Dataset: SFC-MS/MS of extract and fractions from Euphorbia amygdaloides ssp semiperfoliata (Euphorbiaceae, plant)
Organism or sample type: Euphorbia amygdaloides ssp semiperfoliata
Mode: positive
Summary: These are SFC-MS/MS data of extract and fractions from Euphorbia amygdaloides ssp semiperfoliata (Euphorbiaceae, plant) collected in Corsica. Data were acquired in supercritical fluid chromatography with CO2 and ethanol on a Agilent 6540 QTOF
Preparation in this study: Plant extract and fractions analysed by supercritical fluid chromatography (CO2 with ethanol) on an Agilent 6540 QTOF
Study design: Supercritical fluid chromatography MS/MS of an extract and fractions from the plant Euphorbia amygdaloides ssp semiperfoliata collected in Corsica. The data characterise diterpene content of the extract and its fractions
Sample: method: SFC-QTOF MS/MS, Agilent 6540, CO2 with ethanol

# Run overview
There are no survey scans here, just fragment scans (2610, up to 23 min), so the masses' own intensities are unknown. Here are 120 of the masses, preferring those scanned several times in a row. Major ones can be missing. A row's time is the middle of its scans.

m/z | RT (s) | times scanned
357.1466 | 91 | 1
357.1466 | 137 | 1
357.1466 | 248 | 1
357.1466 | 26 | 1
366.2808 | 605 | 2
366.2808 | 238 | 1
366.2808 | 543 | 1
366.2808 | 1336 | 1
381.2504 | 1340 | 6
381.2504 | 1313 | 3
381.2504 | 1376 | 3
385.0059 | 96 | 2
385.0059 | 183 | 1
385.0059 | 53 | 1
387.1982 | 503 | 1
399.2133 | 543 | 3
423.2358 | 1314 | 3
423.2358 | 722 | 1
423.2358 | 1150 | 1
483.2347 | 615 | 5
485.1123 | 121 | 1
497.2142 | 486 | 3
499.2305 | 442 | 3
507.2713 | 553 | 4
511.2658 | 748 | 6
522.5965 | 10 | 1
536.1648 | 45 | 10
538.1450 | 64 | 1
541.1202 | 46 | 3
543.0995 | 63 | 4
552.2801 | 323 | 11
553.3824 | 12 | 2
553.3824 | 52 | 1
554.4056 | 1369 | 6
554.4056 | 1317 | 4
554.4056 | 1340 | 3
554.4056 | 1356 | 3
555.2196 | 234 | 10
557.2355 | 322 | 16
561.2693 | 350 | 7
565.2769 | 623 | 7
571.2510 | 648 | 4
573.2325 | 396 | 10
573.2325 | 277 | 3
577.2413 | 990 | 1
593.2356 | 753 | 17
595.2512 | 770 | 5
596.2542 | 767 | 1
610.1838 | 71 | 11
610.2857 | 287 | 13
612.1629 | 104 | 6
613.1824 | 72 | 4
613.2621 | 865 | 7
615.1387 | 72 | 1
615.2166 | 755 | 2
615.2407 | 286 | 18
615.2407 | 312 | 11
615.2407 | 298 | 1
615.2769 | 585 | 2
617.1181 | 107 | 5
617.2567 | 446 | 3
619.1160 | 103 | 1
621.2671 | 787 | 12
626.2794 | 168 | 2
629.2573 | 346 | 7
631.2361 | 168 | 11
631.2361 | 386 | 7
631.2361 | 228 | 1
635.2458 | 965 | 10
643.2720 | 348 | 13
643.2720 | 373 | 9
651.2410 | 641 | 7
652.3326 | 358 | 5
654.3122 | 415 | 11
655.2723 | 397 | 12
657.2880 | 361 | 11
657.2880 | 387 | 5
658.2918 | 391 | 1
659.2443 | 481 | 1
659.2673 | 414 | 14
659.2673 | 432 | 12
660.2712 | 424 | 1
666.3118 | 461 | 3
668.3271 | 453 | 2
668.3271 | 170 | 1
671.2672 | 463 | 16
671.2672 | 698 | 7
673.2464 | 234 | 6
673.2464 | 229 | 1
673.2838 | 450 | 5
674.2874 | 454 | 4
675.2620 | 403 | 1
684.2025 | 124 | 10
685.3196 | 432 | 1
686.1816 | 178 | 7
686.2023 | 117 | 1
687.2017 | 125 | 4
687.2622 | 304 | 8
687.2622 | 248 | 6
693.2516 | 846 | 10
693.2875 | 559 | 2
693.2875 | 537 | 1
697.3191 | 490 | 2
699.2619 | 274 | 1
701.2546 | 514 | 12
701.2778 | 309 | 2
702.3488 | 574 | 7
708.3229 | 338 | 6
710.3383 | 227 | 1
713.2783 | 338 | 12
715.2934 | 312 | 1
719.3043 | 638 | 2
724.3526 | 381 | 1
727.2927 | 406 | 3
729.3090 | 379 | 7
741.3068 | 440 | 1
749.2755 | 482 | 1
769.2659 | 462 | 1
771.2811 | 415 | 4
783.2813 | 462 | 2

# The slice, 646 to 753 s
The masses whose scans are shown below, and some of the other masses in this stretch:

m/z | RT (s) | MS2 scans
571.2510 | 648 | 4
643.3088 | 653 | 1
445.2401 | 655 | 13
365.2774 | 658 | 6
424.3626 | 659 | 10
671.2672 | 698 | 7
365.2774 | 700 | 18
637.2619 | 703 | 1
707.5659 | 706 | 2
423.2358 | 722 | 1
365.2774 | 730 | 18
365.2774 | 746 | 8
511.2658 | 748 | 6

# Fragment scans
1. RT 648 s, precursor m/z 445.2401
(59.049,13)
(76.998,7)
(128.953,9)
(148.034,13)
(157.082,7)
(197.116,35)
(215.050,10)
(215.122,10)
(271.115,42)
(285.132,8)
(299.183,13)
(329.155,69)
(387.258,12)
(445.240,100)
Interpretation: Tentative composition C20H38NaO9+.
Annotated peaks: m/z 445.240 precursor | m/z 329.155 C14H26NaO7+ | m/z 299.183 C14H28NaO5+ | m/z 285.132 C12H22NaO6+ | m/z 271.115 C11H20NaO6+ | m/z 157.082 C6H14NaO3+ | m/z 59.049 C3H7O+

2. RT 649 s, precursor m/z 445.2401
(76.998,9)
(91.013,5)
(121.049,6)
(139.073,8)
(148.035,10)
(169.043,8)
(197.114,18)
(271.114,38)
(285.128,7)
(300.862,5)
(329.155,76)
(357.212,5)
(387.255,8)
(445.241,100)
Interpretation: Tentative composition C20H38NaO9+.
Annotated peaks: m/z 445.241 precursor | m/z 357.212 C15H33O9+ (C5H5Na lost) | m/z 329.155 C14H26NaO7+ | m/z 271.114 C11H20NaO6+ | m/z 197.114 C9H18NaO3+ | m/z 139.073 C6H12NaO2+ | m/z 121.049 C4H9O4+

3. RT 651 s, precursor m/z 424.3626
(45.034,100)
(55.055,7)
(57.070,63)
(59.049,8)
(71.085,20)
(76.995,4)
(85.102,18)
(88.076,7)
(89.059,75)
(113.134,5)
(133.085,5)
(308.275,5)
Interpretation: Laureth-5, CCCCCCCCCCCCOCCOCCOCCOCCOCCO or a close isomer (C22H46O6, [M+NH4]+).
Candidates for C22H46O6 [M+NH4]+, with the chance of each: Laureth-5, CCCCCCCCCCCCOCCOCCOCCOCCOCCO: 0.37 | other: 0.63
Annotated peaks: m/z 113.134 C8H17+ | m/z 85.102 C6H13+ | m/z 71.085 C5H11+ | m/z 59.049 C3H7O+ | m/z 57.070 C4H9+ | m/z 55.055 C4H7+ | m/z 45.034 C2H5O+

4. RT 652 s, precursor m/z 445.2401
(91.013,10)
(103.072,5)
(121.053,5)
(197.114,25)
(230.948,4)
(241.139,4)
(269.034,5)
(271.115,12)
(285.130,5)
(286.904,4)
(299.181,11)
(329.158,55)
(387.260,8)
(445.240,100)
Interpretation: Tentative composition C20H38NaO9+.
Annotated peaks: m/z 445.240 precursor | m/z 329.158 C14H26NaO7+ | m/z 299.181 C14H28NaO5+ | m/z 285.130 C12H22NaO6+ | m/z 271.115 C11H20NaO6+ | m/z 241.139 C11H22NaO4+ | m/z 197.114 C9H18NaO3+

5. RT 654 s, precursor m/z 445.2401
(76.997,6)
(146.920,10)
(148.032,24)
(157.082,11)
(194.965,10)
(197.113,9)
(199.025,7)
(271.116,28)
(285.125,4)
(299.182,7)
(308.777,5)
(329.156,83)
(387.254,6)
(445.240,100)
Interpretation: Tentative composition C20H38NaO9+.
Annotated peaks: m/z 445.240 precursor | m/z 329.156 C14H26NaO7+ | m/z 299.182 C14H28NaO5+ | m/z 271.116 C11H20NaO6+ | m/z 199.025 C8H7O6+ | m/z 157.082 C6H14NaO3+

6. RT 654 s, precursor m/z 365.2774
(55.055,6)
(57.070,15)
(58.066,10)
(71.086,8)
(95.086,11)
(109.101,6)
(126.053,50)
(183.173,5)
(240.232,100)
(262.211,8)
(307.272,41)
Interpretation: [M+Na]+ of C19H38N2O3; probably Lauramidopropyl betaine, CCCCCCCCCCCC(=O)NCCC[N+](C)(C)CC(=O)[O-] or a near isomer.
Annotated peaks: m/z 240.232 C15H30NO+ | m/z 183.173 C12H23O+ | m/z 126.053 C4H9NNaO2+ | m/z 109.101 C8H13+ | m/z 95.086 C7H11+ | m/z 71.086 C5H11+ | m/z 58.066 C3H8N+ | m/z 57.070 C4H9+ | m/z 55.055 C4H7+

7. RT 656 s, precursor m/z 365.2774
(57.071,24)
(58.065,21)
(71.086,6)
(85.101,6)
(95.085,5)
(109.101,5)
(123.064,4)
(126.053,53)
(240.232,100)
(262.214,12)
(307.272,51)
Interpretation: [M+Na]+ of C19H38N2O3; probably Lauramidopropyl betaine, CCCCCCCCCCCC(=O)NCCC[N+](C)(C)CC(=O)[O-] or a near isomer.
Annotated peaks: m/z 262.214 C15H29NNaO+ | m/z 240.232 C15H30NO+ | m/z 126.053 C4H9NNaO2+ | m/z 109.101 C8H13+ | m/z 95.085 C7H11+ | m/z 85.101 C6H13+ | m/z 71.086 C5H11+ | m/z 58.065 C3H8N+ | m/z 57.071 C4H9+

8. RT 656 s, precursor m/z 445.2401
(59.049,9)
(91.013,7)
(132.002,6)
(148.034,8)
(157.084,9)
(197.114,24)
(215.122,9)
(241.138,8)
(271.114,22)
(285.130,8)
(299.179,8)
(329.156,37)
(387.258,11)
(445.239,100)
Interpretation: Tentative composition C20H38NaO9+.
Annotated peaks: m/z 445.239 precursor | m/z 329.156 C14H26NaO7+ | m/z 285.130 C12H22NaO6+ | m/z 271.114 C11H20NaO6+ | m/z 197.114 C9H18NaO3+ | m/z 157.084 C6H14NaO3+ | m/z 59.049 C3H7O+

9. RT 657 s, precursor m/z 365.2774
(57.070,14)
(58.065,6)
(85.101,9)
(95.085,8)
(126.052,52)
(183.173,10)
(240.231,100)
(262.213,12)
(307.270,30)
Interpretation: [M+Na]+ of C19H38N2O3; probably Lauramidopropyl betaine, CCCCCCCCCCCC(=O)NCCC[N+](C)(C)CC(=O)[O-] or a near isomer.
Annotated peaks: m/z 307.270 C17H36N2NaO+ (C2H2O2 lost) | m/z 262.213 C15H29NNaO+ | m/z 240.231 C15H30NO+ | m/z 183.173 C12H23O+ | m/z 126.052 C4H9NNaO2+ | m/z 95.085 C7H11+ | m/z 85.101 C6H13+ | m/z 58.065 C3H8N+ | m/z 57.070 C4H9+

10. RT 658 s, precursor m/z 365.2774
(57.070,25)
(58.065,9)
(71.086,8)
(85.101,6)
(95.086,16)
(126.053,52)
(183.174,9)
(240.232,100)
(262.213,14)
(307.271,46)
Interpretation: [M+Na]+ of C19H38N2O3; probably Lauramidopropyl betaine, CCCCCCCCCCCC(=O)NCCC[N+](C)(C)CC(=O)[O-] or a near isomer. Class: Carboxylic acids and derivatives.
Annotated peaks: m/z 262.213 C15H29NNaO+ | m/z 240.232 C15H30NO+ | m/z 183.174 C12H23O+ | m/z 126.053 C4H9NNaO2+ | m/z 95.086 C7H11+ | m/z 85.101 C6H13+ | m/z 71.086 C5H11+ | m/z 58.065 C3H8N+ | m/z 57.070 C4H9+

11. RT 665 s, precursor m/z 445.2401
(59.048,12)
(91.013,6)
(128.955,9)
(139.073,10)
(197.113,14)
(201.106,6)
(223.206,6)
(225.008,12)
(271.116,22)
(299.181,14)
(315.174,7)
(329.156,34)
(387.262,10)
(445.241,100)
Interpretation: Tentative composition C20H38NaO9+.
Annotated peaks: m/z 445.241 precursor | m/z 329.156 C14H26NaO7+ | m/z 299.181 C14H28NaO5+ | m/z 271.116 C11H20NaO6+ | m/z 223.206 C15H27O+ | m/z 139.073 C6H12NaO2+ | m/z 59.048 C3H7O+

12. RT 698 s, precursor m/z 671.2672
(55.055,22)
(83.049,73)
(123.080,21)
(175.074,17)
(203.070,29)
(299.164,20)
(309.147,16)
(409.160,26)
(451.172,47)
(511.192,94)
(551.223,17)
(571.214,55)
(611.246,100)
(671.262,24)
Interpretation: Ion C33H44NaO13+, likely [M+Na]+ of C33H44O13; structure open.
Annotated peaks: m/z 671.262 precursor | m/z 611.246 C31H40NaO11+ (C2H4O2 lost) | m/z 409.160 C22H26NaO6+ | m/z 203.070 C12H11O3+ | m/z 123.080 C8H11O+ | m/z 83.049 C5H7O+ | m/z 55.055 C4H7+

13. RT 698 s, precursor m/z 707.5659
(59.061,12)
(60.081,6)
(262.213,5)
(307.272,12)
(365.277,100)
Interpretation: The ion is C38H76N4NaO6+.
Annotated peaks: m/z 60.081 C3H10N+ | m/z 59.061 C2H7N2+

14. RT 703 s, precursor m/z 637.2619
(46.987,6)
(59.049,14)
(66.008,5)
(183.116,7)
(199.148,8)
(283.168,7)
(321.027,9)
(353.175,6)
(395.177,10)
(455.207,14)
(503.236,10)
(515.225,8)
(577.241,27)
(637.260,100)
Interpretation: Tentative composition C33H42NaO11+.
Candidates for C33H42O11 [M+Na]+, with the chance of each: Taxchinin A, C=C1C(O)CC(OC(C)=O)C2(C)C(OC(C)=O)C(OC(=O)c3ccccc3)C3=C(C)C(O)CC3(C(C)(C)O)C(OC(C)=O)C12: 0.17 | other: 0.83
Annotated peaks: m/z 637.260 precursor | m/z 577.241 C31H38NaO9+ (C2H4O2 lost) | m/z 503.236 C29H36NaO6+ | m/z 321.027 C14H9O9+ | m/z 199.148 C15H19+ | m/z 59.049 C3H7O+

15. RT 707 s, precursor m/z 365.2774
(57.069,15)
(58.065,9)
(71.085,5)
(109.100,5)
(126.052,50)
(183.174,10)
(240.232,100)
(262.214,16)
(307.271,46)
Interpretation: [M+Na]+ of C19H38N2O3; probably Lauramidopropyl betaine, CCCCCCCCCCCC(=O)NCCC[N+](C)(C)CC(=O)[O-] or a near isomer.
Annotated peaks: m/z 307.271 C17H36N2NaO+ (C2H2O2 lost) | m/z 240.232 C15H30NO+ | m/z 183.174 C12H23O+ | m/z 126.052 C4H9NNaO2+ | m/z 71.085 C5H11+ | m/z 58.065 C3H8N+ | m/z 57.069 C4H9+

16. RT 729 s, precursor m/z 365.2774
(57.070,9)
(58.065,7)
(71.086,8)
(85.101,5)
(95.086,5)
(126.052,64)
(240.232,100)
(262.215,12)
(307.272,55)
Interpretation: [M+Na]+ of C19H38N2O3; probably Lauramidopropyl betaine, CCCCCCCCCCCC(=O)NCCC[N+](C)(C)CC(=O)[O-] or a near isomer. Class: Carboxylic acids and derivatives.
Annotated peaks: m/z 240.232 C15H30NO+ | m/z 126.052 C4H9NNaO2+ | m/z 95.086 C7H11+ | m/z 85.101 C6H13+ | m/z 71.086 C5H11+ | m/z 58.065 C3H8N+ | m/z 57.070 C4H9+

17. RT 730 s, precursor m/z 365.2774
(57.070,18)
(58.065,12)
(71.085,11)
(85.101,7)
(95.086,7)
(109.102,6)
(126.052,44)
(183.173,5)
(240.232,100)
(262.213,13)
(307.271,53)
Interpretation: [M+Na]+ of C19H38N2O3; probably Lauramidopropyl betaine, CCCCCCCCCCCC(=O)NCCC[N+](C)(C)CC(=O)[O-] or a near isomer. Class: Carboxylic acids and derivatives.
Annotated peaks: m/z 307.271 C17H36N2NaO+ (C2H2O2 lost) | m/z 262.213 C15H29NNaO+ | m/z 240.232 C15H30NO+ | m/z 183.173 C12H23O+ | m/z 126.052 C4H9NNaO2+ | m/z 109.102 C8H13+ | m/z 95.086 C7H11+ | m/z 85.101 C6H13+ | m/z 71.085 C5H11+ | m/z 58.065 C3H8N+ | m/z 57.070 C4H9+

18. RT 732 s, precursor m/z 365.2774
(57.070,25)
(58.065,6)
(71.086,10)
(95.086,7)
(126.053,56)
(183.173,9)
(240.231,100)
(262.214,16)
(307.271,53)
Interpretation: [M+Na]+ of C19H38N2O3; probably Lauramidopropyl betaine, CCCCCCCCCCCC(=O)NCCC[N+](C)(C)CC(=O)[O-] or a near isomer.
Annotated peaks: m/z 307.271 C17H36N2NaO+ (C2H2O2 lost) | m/z 262.214 C15H29NNaO+ | m/z 240.231 C15H30NO+ | m/z 183.173 C12H23O+ | m/z 126.053 C4H9NNaO2+ | m/z 95.086 C7H11+ | m/z 71.086 C5H11+ | m/z 58.065 C3H8N+ | m/z 57.070 C4H9+

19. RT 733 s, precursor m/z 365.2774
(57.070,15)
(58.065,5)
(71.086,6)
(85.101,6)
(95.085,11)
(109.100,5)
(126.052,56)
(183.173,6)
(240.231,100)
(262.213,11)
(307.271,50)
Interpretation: [M+Na]+ of C19H38N2O3; probably Lauramidopropyl betaine, CCCCCCCCCCCC(=O)NCCC[N+](C)(C)CC(=O)[O-] or a near isomer.
Annotated peaks: m/z 307.271 C17H36N2NaO+ (C2H2O2 lost) | m/z 262.213 C15H29NNaO+ | m/z 240.231 C15H30NO+ | m/z 183.173 C12H23O+ | m/z 126.052 C4H9NNaO2+ | m/z 109.100 C8H13+ | m/z 95.085 C7H11+ | m/z 85.101 C6H13+ | m/z 71.086 C5H11+ | m/z 58.065 C3H8N+ | m/z 57.070 C4H9+

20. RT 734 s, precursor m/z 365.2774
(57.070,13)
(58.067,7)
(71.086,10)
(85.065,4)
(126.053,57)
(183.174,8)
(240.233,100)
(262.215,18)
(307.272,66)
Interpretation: [M+Na]+ of C19H38N2O3; probably Lauramidopropyl betaine, CCCCCCCCCCCC(=O)NCCC[N+](C)(C)CC(=O)[O-] or a near isomer.
Annotated peaks: m/z 240.233 C15H30NO+ | m/z 183.174 C12H23O+ | m/z 126.053 C4H9NNaO2+ | m/z 85.065 C5H9O+ | m/z 71.086 C5H11+ | m/z 57.070 C4H9+

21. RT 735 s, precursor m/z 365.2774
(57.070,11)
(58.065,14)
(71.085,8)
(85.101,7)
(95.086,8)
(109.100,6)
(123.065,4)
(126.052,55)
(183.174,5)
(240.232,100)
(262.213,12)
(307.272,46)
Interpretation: [M+Na]+ of C19H38N2O3; probably Lauramidopropyl betaine, CCCCCCCCCCCC(=O)NCCC[N+](C)(C)CC(=O)[O-] or a near isomer.
Annotated peaks: m/z 262.213 C15H29NNaO+ | m/z 240.232 C15H30NO+ | m/z 183.174 C12H23O+ | m/z 126.052 C4H9NNaO2+ | m/z 95.086 C7H11+ | m/z 85.101 C6H13+ | m/z 71.085 C5H11+ | m/z 58.065 C3H8N+ | m/z 57.070 C4H9+

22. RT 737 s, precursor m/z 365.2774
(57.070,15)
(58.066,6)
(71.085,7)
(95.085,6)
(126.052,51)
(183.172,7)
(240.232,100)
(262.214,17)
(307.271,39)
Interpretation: [M+Na]+ of C19H38N2O3; probably Lauramidopropyl betaine, CCCCCCCCCCCC(=O)NCCC[N+](C)(C)CC(=O)[O-] or a near isomer.
Annotated peaks: m/z 307.271 C17H36N2NaO+ (C2H2O2 lost) | m/z 240.232 C15H30NO+ | m/z 126.052 C4H9NNaO2+ | m/z 95.085 C7H11+ | m/z 71.085 C5H11+ | m/z 58.066 C3H8N+ | m/z 57.070 C4H9+

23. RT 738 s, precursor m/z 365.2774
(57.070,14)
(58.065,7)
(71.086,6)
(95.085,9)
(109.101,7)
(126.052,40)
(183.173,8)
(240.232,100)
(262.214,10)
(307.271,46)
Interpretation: [M+Na]+ of C19H38N2O3; probably Lauramidopropyl betaine, CCCCCCCCCCCC(=O)NCCC[N+](C)(C)CC(=O)[O-] or a near isomer.
Annotated peaks: m/z 262.214 C15H29NNaO+ | m/z 240.232 C15H30NO+ | m/z 183.173 C12H23O+ | m/z 126.052 C4H9NNaO2+ | m/z 109.101 C8H13+ | m/z 95.085 C7H11+ | m/z 71.086 C5H11+ | m/z 58.065 C3H8N+ | m/z 57.070 C4H9+

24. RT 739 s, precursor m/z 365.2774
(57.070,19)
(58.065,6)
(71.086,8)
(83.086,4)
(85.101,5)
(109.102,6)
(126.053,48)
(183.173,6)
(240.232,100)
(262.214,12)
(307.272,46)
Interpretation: [M+Na]+ of C19H38N2O3; probably Lauramidopropyl betaine, CCCCCCCCCCCC(=O)NCCC[N+](C)(C)CC(=O)[O-] or a near isomer.
Annotated peaks: m/z 240.232 C15H30NO+ | m/z 183.173 C12H23O+ | m/z 126.053 C4H9NNaO2+ | m/z 109.102 C8H13+ | m/z 85.101 C6H13+ | m/z 83.086 C6H11+ | m/z 71.086 C5H11+ | m/z 58.065 C3H8N+ | m/z 57.070 C4H9+

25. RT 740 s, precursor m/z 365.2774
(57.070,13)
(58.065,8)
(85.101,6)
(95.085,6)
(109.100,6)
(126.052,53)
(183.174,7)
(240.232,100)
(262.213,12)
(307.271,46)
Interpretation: [M+Na]+ of C19H38N2O3; probably Lauramidopropyl betaine, CCCCCCCCCCCC(=O)NCCC[N+](C)(C)CC(=O)[O-] or a near isomer.
Annotated peaks: m/z 307.271 C17H36N2NaO+ (C2H2O2 lost) | m/z 262.213 C15H29NNaO+ | m/z 240.232 C15H30NO+ | m/z 183.174 C12H23O+ | m/z 126.052 C4H9NNaO2+ | m/z 95.085 C7H11+ | m/z 85.101 C6H13+ | m/z 58.065 C3H8N+ | m/z 57.070 C4H9+

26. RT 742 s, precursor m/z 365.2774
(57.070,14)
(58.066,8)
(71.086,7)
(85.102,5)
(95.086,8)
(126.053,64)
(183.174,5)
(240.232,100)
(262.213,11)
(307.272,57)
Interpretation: [M+Na]+ of C19H38N2O3; probably Lauramidopropyl betaine, CCCCCCCCCCCC(=O)NCCC[N+](C)(C)CC(=O)[O-] or a near isomer.
Annotated peaks: m/z 262.213 C15H29NNaO+ | m/z 240.232 C15H30NO+ | m/z 183.174 C12H23O+ | m/z 126.053 C4H9NNaO2+ | m/z 95.086 C7H11+ | m/z 85.102 C6H13+ | m/z 71.086 C5H11+ | m/z 58.066 C3H8N+ | m/z 57.070 C4H9+

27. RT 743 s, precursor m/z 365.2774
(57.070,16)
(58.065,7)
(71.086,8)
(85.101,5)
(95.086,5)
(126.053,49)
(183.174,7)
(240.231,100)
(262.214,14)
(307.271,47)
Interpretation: [M+Na]+ of C19H38N2O3; probably Lauramidopropyl betaine, CCCCCCCCCCCC(=O)NCCC[N+](C)(C)CC(=O)[O-] or a near isomer. Class: Carboxylic acids and derivatives.
Annotated peaks: m/z 262.214 C15H29NNaO+ | m/z 240.231 C15H30NO+ | m/z 183.174 C12H23O+ | m/z 126.053 C4H9NNaO2+ | m/z 95.086 C7H11+ | m/z 85.101 C6H13+ | m/z 71.086 C5H11+ | m/z 58.065 C3H8N+ | m/z 57.070 C4H9+

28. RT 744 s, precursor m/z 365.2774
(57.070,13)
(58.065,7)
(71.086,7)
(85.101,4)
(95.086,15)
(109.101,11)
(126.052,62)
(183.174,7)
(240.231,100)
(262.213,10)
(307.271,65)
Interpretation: [M+Na]+ of C19H38N2O3; probably Lauramidopropyl betaine, CCCCCCCCCCCC(=O)NCCC[N+](C)(C)CC(=O)[O-] or a near isomer.
Annotated peaks: m/z 307.271 C17H36N2NaO+ (C2H2O2 lost) | m/z 262.213 C15H29NNaO+ | m/z 240.231 C15H30NO+ | m/z 183.174 C12H23O+ | m/z 126.052 C4H9NNaO2+ | m/z 109.101 C8H13+ | m/z 95.086 C7H11+ | m/z 85.101 C6H13+ | m/z 71.086 C5H11+ | m/z 58.065 C3H8N+ | m/z 57.070 C4H9+

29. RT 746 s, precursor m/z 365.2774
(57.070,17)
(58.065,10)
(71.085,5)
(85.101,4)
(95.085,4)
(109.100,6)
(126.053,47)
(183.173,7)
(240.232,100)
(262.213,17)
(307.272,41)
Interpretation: [M+Na]+ of C19H38N2O3; probably Lauramidopropyl betaine, CCCCCCCCCCCC(=O)NCCC[N+](C)(C)CC(=O)[O-] or a near isomer.
Annotated peaks: m/z 262.213 C15H29NNaO+ | m/z 240.232 C15H30NO+ | m/z 183.173 C12H23O+ | m/z 126.053 C4H9NNaO2+ | m/z 85.101 C6H13+ | m/z 71.085 C5H11+ | m/z 58.065 C3H8N+ | m/z 57.070 C4H9+

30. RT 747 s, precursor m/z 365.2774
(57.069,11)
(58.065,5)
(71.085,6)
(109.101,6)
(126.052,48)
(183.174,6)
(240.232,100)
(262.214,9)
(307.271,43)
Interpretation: [M+Na]+ of C19H38N2O3; probably Lauramidopropyl betaine, CCCCCCCCCCCC(=O)NCCC[N+](C)(C)CC(=O)[O-] or a near isomer.
Annotated peaks: m/z 240.232 C15H30NO+ | m/z 183.174 C12H23O+ | m/z 126.052 C4H9NNaO2+ | m/z 109.101 C8H13+ | m/z 71.085 C5H11+ | m/z 58.065 C3H8N+ | m/z 57.069 C4H9+

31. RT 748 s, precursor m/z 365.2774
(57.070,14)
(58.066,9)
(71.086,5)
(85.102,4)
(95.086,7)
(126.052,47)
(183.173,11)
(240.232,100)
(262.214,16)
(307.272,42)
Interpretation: [M+Na]+ of C19H38N2O3; probably Lauramidopropyl betaine, CCCCCCCCCCCC(=O)NCCC[N+](C)(C)CC(=O)[O-] or a near isomer. Class: Carboxylic acids and derivatives.
Annotated peaks: m/z 262.214 C15H29NNaO+ | m/z 240.232 C15H30NO+ | m/z 183.173 C12H23O+ | m/z 126.052 C4H9NNaO2+ | m/z 95.086 C7H11+ | m/z 85.102 C6H13+ | m/z 71.086 C5H11+ | m/z 58.066 C3H8N+ | m/z 57.070 C4H9+

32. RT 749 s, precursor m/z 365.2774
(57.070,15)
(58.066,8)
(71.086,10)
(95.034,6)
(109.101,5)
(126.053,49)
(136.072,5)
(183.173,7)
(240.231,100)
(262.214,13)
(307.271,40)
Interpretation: [M+Na]+ of C19H38N2O3; probably Lauramidopropyl betaine, CCCCCCCCCCCC(=O)NCCC[N+](C)(C)CC(=O)[O-] or a near isomer.
Annotated peaks: m/z 307.271 C17H36N2NaO+ (C2H2O2 lost) | m/z 240.231 C15H30NO+ | m/z 183.173 C12H23O+ | m/z 136.072 C6H11NNaO+ | m/z 126.053 C4H9NNaO2+ | m/z 109.101 C8H13+ | m/z 71.086 C5H11+ | m/z 58.066 C3H8N+ | m/z 57.070 C4H9+

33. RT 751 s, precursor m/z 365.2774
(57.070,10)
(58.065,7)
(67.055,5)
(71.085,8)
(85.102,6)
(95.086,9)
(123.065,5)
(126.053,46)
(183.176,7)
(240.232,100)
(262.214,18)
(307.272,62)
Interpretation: [M+Na]+ of C19H38N2O3; probably Lauramidopropyl betaine, CCCCCCCCCCCC(=O)NCCC[N+](C)(C)CC(=O)[O-] or a near isomer.
Annotated peaks: m/z 240.232 C15H30NO+ | m/z 183.176 C12H23O+ | m/z 126.053 C4H9NNaO2+ | m/z 95.086 C7H11+ | m/z 85.102 C6H13+ | m/z 71.085 C5H11+ | m/z 67.055 C5H7+ | m/z 58.065 C3H8N+ | m/z 57.070 C4H9+

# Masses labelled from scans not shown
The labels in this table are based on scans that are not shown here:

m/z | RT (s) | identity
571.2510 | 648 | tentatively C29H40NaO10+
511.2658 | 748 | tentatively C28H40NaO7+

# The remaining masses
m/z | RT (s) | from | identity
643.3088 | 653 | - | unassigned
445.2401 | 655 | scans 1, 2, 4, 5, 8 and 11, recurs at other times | tentatively C20H38NaO9+ (perhaps background, or a peak's tail)
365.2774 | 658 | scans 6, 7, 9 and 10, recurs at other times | likely Lauramidopropyl betaine or an isomer, C19H38N2O3 [M+Na]+, usually a lab contaminant (perhaps background, or a peak's tail)
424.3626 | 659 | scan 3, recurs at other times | Laureth-5 or an isomer, C22H46O6 [M+NH4]+, usually a lab contaminant (perhaps background, or a peak's tail)
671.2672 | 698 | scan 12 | probably C33H44O13 [M+Na]+
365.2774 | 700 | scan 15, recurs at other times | likely Lauramidopropyl betaine or an isomer, C19H38N2O3 [M+Na]+, usually a lab contaminant (perhaps background, or a peak's tail)
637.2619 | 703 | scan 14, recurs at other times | tentatively C33H42NaO11+ (perhaps background, or a peak's tail)
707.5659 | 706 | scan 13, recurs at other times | C38H76N4NaO6+ (perhaps background, or a peak's tail)
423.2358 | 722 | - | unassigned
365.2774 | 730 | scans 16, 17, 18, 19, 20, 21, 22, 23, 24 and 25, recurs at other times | likely Lauramidopropyl betaine or an isomer, C19H38N2O3 [M+Na]+, usually a lab contaminant (perhaps background, or a peak's tail)
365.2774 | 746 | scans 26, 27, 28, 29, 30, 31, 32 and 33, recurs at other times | likely Lauramidopropyl betaine or an isomer, C19H38N2O3 [M+Na]+, usually a lab contaminant (perhaps background, or a peak's tail)